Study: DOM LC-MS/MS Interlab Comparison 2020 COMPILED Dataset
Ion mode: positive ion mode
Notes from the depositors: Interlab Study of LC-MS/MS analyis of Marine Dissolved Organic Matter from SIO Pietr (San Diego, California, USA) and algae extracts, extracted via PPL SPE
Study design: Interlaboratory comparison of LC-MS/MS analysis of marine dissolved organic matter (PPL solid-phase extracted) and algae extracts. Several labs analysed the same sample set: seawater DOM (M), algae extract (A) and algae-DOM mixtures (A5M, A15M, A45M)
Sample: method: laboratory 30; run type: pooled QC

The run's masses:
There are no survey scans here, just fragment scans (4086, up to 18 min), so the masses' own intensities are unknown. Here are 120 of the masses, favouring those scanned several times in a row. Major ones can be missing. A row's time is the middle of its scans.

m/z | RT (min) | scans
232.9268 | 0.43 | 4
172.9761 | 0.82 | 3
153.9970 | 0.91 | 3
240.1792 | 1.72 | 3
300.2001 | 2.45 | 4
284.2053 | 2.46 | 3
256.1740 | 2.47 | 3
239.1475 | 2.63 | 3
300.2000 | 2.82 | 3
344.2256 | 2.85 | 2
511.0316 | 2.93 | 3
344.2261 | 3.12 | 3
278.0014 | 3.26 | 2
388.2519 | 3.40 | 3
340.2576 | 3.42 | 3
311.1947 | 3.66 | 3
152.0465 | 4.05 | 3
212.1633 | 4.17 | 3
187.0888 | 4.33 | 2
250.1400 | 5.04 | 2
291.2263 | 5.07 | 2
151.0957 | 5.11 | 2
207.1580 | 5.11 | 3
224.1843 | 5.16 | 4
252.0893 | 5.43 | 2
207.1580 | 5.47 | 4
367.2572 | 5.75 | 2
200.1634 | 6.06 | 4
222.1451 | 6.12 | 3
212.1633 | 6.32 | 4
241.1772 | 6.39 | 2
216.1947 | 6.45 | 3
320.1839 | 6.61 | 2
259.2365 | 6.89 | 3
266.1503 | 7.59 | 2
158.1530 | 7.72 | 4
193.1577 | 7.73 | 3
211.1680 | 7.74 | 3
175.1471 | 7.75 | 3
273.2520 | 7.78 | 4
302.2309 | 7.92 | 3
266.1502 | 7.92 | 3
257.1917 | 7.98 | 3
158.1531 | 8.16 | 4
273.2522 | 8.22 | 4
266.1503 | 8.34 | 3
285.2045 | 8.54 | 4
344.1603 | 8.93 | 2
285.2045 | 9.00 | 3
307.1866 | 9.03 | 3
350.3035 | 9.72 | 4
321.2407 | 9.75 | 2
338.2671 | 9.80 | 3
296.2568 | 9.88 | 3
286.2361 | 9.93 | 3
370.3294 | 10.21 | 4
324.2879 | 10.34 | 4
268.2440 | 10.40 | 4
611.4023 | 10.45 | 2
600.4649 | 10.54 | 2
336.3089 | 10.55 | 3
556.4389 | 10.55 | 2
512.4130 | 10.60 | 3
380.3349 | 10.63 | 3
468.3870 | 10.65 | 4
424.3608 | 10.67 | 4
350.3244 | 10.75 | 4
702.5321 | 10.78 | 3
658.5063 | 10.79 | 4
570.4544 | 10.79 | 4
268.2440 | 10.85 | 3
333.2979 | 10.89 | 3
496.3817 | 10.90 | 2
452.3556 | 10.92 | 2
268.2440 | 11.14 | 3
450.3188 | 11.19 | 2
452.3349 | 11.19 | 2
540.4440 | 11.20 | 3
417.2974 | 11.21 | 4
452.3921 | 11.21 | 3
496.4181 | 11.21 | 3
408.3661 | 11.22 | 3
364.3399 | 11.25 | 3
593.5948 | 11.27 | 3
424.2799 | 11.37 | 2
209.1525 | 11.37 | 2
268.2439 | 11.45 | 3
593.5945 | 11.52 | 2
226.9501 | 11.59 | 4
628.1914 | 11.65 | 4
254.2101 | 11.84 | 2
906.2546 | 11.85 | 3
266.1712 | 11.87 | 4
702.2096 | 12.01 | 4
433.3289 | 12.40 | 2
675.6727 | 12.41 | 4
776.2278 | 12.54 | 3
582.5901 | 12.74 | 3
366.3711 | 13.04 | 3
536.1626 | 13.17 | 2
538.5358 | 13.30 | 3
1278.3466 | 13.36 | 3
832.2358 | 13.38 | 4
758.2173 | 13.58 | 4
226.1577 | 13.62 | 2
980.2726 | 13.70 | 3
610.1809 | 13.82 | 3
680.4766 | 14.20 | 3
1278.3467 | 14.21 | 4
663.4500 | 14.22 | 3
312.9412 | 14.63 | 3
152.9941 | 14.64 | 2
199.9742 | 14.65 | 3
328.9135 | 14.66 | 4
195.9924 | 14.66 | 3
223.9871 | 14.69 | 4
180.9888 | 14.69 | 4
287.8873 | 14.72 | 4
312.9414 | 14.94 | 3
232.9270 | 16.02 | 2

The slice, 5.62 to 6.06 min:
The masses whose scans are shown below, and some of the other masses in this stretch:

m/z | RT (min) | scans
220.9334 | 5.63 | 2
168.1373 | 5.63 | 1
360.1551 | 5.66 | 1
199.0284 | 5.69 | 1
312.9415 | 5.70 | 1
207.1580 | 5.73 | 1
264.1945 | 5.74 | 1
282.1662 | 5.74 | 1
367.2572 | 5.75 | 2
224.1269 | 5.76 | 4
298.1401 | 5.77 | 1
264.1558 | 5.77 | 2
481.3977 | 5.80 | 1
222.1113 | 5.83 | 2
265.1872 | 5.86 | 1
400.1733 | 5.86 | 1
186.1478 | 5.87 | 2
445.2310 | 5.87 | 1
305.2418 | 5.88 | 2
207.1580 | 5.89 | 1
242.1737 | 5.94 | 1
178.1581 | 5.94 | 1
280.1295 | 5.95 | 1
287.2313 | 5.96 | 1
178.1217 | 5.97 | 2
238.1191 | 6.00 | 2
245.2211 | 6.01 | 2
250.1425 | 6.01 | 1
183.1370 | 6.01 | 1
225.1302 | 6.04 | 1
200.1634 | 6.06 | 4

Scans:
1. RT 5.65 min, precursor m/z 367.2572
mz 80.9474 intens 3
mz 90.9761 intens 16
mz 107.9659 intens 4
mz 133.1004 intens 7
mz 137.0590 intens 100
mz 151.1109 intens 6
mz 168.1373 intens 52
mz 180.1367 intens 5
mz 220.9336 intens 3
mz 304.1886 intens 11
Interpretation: Likely formula C20H31NO4 ([M+NH4]+, ion C20H35N2O4+).
Peaks:
- 133.1004 C10H13+
- 137.0590 C8H9O2+
- 151.1109 C10H15O+
- 168.1373 C10H18NO+
- 180.1367 C11H18NO+
- 304.1886 C18H26NO3+

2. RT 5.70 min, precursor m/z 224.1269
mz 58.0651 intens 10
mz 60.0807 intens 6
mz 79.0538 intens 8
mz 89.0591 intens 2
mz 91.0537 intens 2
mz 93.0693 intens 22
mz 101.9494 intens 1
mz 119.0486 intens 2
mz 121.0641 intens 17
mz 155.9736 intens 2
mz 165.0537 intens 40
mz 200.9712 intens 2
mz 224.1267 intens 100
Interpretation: Ion formula C12H18NO3+; adduct and structure open.
Peaks:
- 58.0651 C3H8N+
- 60.0807 C3H10N+
- 79.0538 C6H7+
- 91.0537 C7H7+
- 93.0693 C7H9+
- 119.0486 C8H7O+
- 121.0641 C8H9O+
- 165.0537 C9H9O3+ (C3H9N lost)
- 224.1267 C12H18NO3+ (precursor)

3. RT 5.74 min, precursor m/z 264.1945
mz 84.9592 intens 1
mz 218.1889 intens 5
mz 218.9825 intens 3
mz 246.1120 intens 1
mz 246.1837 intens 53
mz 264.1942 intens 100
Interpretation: Likely formula C16H25NO2 ([M+H]+, ion C16H26NO2+).
Chance of each structure for C16H25NO2 [M+H]+:
- 11-pyridin-4-ylundecanoic acid, O=C(O)CCCCCCCCCCc1ccncc1 0.10
- 11-pyridin-2-ylundecanoic acid, O=C(O)CCCCCCCCCCc1ccccn1 0.09
- none of these 0.81
Peaks:
- 218.1889 C15H24N+ (CH2O2 lost)
- 246.1837 C16H24NO+ (H2O lost)
- 264.1942 C16H26NO2+ (precursor)

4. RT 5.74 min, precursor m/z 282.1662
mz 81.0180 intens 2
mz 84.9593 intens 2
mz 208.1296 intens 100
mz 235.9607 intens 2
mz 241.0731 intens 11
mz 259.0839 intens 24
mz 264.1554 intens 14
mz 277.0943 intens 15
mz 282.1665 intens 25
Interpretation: Ion formula C13H25NNaO4+; adduct and structure open. This ion alone may not settle the call.
Peaks:
- 208.1296 C10H19NNaO2+ (C3H6O2 lost)
- 264.1554 C13H23NNaO3+ (H2O lost)
- 282.1665 C13H25NNaO4+ (precursor)

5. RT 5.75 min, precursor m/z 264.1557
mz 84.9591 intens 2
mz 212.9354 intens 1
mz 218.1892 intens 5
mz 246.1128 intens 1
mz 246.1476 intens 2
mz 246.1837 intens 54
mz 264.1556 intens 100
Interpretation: Ion formula C13H23NNaO3+; adduct and structure open. This ion alone may not settle the call.

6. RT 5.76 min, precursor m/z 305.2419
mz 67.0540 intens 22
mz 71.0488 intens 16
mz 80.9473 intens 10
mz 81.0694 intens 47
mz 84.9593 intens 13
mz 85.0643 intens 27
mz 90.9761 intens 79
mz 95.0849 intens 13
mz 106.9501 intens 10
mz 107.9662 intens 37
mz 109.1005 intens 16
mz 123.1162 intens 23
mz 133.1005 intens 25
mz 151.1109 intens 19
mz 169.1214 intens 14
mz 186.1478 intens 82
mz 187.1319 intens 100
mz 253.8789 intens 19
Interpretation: Small ions: 95.0849 C7H11+, 85.0643 C5H9O+, 81.0694 C6H9+, 71.0488 C4H7O+, 67.0540 C5H7+.

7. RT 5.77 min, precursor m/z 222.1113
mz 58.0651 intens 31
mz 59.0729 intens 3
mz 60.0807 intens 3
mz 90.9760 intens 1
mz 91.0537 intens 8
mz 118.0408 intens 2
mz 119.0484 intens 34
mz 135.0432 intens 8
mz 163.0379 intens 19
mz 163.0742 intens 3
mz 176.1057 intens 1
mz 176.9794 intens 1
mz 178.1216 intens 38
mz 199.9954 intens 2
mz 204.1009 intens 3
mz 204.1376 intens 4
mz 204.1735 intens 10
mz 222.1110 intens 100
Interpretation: Ion formula C12H16NO3+; adduct and structure open.
Chance of each structure for C12H16NO3 [M]+:
- C[N+](C)(C)CC(=O)c1ccc(C(=O)O)cc1 (in silico) 0.09
- C[N+](C)(C)C(C(=O)O)C(=O)c1ccccc1 (in silico) 0.07
- none of these 0.84
Peaks:
- 58.0651 C3H8N+
- 60.0807 C3H10N+
- 91.0537 C7H7+
- 119.0484 C8H7O+
- 135.0432 C8H7O2+ (C4H9NO lost)
- 163.0379 C9H7O3+ (C3H9N lost)
- 163.0742 C10H11O2+ (C2H5NO lost)
- 178.1216 C11H16NO+ (CO2 lost)
- 204.1009 C12H14NO2+ (H2O lost)
- 222.1110 C12H16NO3+ (precursor)

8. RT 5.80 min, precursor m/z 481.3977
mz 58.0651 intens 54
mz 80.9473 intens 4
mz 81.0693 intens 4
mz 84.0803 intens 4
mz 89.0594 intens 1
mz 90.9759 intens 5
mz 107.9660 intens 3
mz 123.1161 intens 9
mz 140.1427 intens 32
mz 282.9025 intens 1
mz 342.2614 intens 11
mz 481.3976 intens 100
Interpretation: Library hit: Bis(2,2,6,6-tetramethyl-4-piperidyl)sebacate; C28H52N2O4; [M+H]+; C1C(OC(=O)CCCCCCCCC(=O)OC2CC(C)(C)NC(C)(C)C2)CC(C)(C)NC1(C)C.
Peaks:
- 58.0651 C3H8N+
- 81.0693 C6H9+
- 84.0803 C5H10N+ tetrahydropyridinium (piperidine type)
- 123.1161 C9H15+
- 140.1427 C9H18N+ from *C1CC(C)(C)NC(C)(C)C1
- 342.2614 C19H36NO4+ from *OC(=O)CCCCCCCCC(=O)OC1CC(C)(C)NC(C)(C)C1
- 481.3976 C28H53N2O4+ (precursor)

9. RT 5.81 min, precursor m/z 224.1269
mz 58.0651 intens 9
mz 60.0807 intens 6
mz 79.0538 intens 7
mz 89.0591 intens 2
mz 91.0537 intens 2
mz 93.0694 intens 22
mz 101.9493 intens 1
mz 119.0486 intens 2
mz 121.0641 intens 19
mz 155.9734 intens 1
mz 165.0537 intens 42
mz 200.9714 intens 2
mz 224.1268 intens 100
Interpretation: Ion formula C12H18NO3+; adduct and structure open.
Peaks:
- 58.0651 C3H8N+
- 60.0807 C3H10N+
- 79.0538 C6H7+
- 93.0694 C7H9+
- 119.0486 C8H7O+
- 121.0641 C8H9O+
- 165.0537 C9H9O3+ (C3H9N lost)
- 224.1268 C12H18NO3+ (precursor)

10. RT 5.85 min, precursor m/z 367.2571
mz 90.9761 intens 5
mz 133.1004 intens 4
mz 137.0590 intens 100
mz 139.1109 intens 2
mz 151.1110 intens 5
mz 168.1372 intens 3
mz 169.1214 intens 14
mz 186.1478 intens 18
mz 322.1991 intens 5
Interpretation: Ion formula C20H35N2O4+; adduct and structure open.
Peaks:
- 137.0590 C8H9O2+
- 151.1110 C10H15O+
- 169.1214 C10H17O2+
- 186.1478 C10H20NO2+
- 322.1991 C18H28NO4+ (C2H7N lost)

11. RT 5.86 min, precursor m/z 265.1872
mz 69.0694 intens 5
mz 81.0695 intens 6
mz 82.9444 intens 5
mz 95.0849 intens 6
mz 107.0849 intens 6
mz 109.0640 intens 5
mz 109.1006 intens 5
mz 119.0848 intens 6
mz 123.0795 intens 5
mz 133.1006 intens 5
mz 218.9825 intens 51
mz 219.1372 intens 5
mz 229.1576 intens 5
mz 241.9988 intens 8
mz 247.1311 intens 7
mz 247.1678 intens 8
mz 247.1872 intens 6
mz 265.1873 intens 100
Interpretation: Small ions: 109.1006 C8H13+, 95.0849 C7H11+, 81.0695 C6H9+, 69.0694 C5H9+.

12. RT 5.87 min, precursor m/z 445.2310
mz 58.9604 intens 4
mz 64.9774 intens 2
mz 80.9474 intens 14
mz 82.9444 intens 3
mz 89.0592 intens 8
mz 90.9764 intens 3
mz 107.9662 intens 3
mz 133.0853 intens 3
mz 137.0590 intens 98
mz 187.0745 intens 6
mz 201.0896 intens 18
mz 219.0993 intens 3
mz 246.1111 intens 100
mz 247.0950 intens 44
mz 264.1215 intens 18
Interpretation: Tentative composition C24H33N2O6+.
Peaks:
- 137.0590 C8H9O2+
- 187.0745 C12H11O2+
- 201.0896 C13H13O2+
- 246.1111 C14H16NO3+
- 247.0950 C14H15O4+
- 264.1215 C14H18NO4+

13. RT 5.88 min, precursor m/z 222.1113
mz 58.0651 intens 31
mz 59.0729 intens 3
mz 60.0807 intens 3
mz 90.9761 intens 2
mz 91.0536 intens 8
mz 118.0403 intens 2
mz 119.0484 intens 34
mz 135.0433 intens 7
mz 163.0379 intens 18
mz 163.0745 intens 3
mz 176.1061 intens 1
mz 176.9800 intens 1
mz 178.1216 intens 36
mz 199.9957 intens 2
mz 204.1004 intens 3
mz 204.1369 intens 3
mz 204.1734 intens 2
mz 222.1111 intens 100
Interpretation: Ion formula C12H16NO3+; adduct and structure open.
Chance of each structure for C12H16NO3 [M]+:
- C[N+](C)(C)CC(=O)c1ccc(C(=O)O)cc1 (in silico) 0.09
- C[N+](C)(C)C(C(=O)O)C(=O)c1ccccc1 (in silico) 0.07
- none of these 0.84
Peaks:
- 58.0651 C3H8N+
- 60.0807 C3H10N+
- 91.0536 C7H7+
- 119.0484 C8H7O+
- 135.0433 C8H7O2+ (C4H9NO lost)
- 163.0379 C9H7O3+ (C3H9N lost)
- 163.0745 C10H11O2+ (C2H5NO lost)
- 178.1216 C11H16NO+ (CO2 lost)
- 204.1004 C12H14NO2+ (H2O lost)
- 222.1111 C12H16NO3+ (precursor)

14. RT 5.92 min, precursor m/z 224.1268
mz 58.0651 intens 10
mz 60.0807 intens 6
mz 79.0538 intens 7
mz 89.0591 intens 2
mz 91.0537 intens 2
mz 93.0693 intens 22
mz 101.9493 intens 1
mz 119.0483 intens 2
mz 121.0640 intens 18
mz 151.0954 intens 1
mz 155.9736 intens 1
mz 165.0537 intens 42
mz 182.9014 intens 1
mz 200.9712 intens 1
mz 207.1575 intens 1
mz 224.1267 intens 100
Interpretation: Ion formula C12H18NO3+; adduct and structure open.
Chance of each structure for C12H18NO3 [M]+:
- tyrosine betaine, C[N+](C)(C)C(Cc1ccc(O)cc1)C(=O)O 0.10
- C[N+](C)(C)CC(OC(=O)O)c1ccccc1 (in silico) 0.05
- none of these 0.85
Peaks:
- 58.0651 C3H8N+
- 60.0807 C3H10N+
- 79.0538 C6H7+
- 91.0537 C7H7+
- 93.0693 C7H9+
- 119.0483 C8H7O+
- 121.0640 C8H9O+
- 165.0537 C9H9O3+ (C3H9N lost)
- 224.1267 C12H18NO3+ (precursor)

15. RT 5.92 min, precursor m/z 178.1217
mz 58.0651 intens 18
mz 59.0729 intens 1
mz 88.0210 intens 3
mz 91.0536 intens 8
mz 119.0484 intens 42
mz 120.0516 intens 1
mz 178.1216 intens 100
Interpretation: Ion formula C11H16NO+; adduct and structure open.
Peaks:
- 58.0651 C3H8N+
- 91.0536 C7H7+ (C4H9NO lost)
- 119.0484 C8H7O+ (C3H9N lost)
- 178.1216 C11H16NO+ (precursor)

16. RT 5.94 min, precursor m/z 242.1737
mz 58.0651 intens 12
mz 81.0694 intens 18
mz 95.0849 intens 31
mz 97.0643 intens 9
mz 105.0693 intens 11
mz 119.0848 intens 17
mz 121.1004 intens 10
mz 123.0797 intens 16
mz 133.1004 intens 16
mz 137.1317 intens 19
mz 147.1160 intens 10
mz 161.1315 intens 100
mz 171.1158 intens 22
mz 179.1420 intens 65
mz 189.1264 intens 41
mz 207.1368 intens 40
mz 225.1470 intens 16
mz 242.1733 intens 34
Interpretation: Ion formula C13H24NO3+; adduct and structure open.
Peaks:
- 58.0651 C3H8N+
- 81.0694 C6H9+
- 95.0849 C7H11+
- 97.0643 C6H9O+
- 105.0693 C8H9+
- 119.0848 C9H11+
- 121.1004 C9H13+
- 123.0797 C8H11O+
- 133.1004 C10H13+
- 137.1317 C10H17+
- 147.1160 C11H15+
- 161.1315 C12H17+
- 171.1158 C13H15+
- 179.1420 C12H19O+ (CH5NO2 lost)
- 189.1264 C13H17O+ (2 H2O + NH3 lost)
- 207.1368 C13H19O2+ (H2O + NH3 lost)
- 225.1470 C13H21O3+ (NH3 lost)
- 242.1733 C13H24NO3+ (precursor)

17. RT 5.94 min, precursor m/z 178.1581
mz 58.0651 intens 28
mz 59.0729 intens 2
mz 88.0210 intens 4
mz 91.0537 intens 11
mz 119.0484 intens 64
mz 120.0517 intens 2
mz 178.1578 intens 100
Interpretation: Tentative composition C12H20N+.

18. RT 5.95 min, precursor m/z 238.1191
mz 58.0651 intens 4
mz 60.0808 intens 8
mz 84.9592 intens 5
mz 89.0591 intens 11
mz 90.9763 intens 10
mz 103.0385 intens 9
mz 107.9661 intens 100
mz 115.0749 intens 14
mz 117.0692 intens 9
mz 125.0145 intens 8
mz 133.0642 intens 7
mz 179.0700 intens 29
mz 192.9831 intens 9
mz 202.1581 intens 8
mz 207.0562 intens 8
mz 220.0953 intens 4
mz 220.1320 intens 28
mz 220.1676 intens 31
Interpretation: Small ions: 117.0692 C9H9+, 115.0749 C6H11O2+, 103.0385 C4H7O3+, 89.0591 C4H9O2+, 60.0808 C3H10N+.

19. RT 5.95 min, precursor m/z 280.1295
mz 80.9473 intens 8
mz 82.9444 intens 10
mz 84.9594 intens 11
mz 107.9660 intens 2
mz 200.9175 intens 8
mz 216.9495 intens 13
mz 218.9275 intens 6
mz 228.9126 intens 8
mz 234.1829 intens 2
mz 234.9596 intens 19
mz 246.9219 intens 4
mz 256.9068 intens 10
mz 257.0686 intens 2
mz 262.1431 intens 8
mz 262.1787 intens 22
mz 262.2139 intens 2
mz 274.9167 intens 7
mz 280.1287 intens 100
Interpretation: Ion formula C13H23KNO3+; adduct and structure open. This ion alone may not settle the call.

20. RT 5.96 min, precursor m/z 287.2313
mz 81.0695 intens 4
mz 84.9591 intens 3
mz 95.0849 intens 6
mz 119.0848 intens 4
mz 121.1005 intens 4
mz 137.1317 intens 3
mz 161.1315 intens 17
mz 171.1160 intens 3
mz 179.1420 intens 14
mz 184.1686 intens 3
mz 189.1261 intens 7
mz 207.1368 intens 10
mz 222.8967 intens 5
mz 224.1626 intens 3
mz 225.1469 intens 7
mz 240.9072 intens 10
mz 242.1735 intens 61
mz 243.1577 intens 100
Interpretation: Tentative composition C15H31N2O3+. This ion alone may not settle the call. Much of the strong signal is not assigned to this ion.

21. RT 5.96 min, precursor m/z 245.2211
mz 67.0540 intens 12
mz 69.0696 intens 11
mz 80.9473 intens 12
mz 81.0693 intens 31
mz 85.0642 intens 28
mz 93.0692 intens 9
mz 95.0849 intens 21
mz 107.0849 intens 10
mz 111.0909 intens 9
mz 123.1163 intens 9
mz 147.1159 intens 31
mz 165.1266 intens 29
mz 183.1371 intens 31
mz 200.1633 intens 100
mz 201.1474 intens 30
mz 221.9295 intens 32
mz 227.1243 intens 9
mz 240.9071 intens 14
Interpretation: Neutral losses: C2H7N to 200.1633. Small ions: 85.0642 C5H9O+, 69.0696 C5H9+.

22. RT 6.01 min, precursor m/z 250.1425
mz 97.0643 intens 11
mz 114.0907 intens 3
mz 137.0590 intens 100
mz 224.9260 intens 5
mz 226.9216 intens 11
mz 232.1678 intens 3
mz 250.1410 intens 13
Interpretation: Ion formula C14H20NO3+; adduct and structure open.
Peaks:
- 97.0643 C6H9O+
- 137.0590 C8H9O2+
- 250.1410 C14H20NO3+ (precursor)

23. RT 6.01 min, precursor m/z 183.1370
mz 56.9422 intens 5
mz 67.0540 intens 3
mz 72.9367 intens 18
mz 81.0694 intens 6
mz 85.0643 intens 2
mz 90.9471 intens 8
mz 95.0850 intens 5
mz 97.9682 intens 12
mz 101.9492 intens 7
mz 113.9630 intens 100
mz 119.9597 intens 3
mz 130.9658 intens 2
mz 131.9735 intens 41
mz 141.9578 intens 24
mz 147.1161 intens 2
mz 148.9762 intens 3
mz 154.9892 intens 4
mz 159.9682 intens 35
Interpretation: Likely formula C11H18O2 ([M+H]+, ion C11H19O2+). Much of the strong signal is not assigned to this ion.

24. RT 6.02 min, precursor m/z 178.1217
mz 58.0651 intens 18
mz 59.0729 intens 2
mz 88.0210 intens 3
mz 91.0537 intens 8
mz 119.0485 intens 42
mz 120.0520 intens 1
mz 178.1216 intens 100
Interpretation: Ion formula C11H16NO+; adduct and structure open.
Peaks:
- 58.0651 C3H8N+
- 91.0537 C7H7+ (C4H9NO lost)
- 119.0485 C8H7O+ (C3H9N lost)
- 178.1216 C11H16NO+ (precursor)

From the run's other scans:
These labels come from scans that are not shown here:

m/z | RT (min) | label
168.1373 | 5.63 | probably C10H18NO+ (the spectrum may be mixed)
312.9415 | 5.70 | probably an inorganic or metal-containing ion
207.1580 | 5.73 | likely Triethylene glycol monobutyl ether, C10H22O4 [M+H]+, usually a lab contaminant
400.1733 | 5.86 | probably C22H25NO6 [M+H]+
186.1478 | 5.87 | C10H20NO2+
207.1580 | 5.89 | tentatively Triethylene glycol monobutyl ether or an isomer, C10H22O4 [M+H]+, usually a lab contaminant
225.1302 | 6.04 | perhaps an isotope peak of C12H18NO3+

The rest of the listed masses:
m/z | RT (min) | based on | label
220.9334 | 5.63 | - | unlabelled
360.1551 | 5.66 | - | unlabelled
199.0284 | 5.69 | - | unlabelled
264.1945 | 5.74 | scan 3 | probably C16H25NO2 [M+H]+
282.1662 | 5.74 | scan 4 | probably C13H25NNaO4+
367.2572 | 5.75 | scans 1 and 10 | probably C20H31NO4 [M+NH4]+
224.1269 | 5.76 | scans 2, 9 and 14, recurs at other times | C12H18NO3+ (perhaps background, or a peak's tail)
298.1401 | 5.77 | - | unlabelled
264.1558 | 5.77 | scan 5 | probably C13H23NNaO3+
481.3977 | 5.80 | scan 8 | putatively Bis(2,2,6,6-tetramethyl-4-piperidyl)sebacate, C28H52N2O4 [M+H]+, usually a lab contaminant
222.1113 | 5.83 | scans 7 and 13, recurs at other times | C12H16NO3+ (perhaps background, or a peak's tail)
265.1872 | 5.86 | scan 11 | unlabelled
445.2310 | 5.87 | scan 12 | tentatively C24H33N2O6+
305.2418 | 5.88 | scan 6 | unlabelled
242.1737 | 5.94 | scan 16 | C13H24NO3+
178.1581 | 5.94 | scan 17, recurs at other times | tentatively C12H20N+ (perhaps background, or a peak's tail)
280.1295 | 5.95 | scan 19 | probably C13H23KNO3+
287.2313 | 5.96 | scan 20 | tentatively C15H31N2O3+ (the spectrum may be mixed)
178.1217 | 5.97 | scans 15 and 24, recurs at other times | C11H16NO+ (perhaps background, or a peak's tail)
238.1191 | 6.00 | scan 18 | unlabelled
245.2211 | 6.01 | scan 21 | unlabelled
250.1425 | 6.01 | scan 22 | C14H20NO3+
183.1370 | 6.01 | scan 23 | probably C11H18O2 [M+H]+ (the spectrum may be mixed)
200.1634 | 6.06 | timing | probably [M+NH4]+ of the molecule that gives 183.1370 (C11H18O2)

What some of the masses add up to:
- At 6.01 min, 2 masses probably come from one molecule, C11H18O2: 183.1370 [M+H]+ and 200.1634 [M+NH4]+.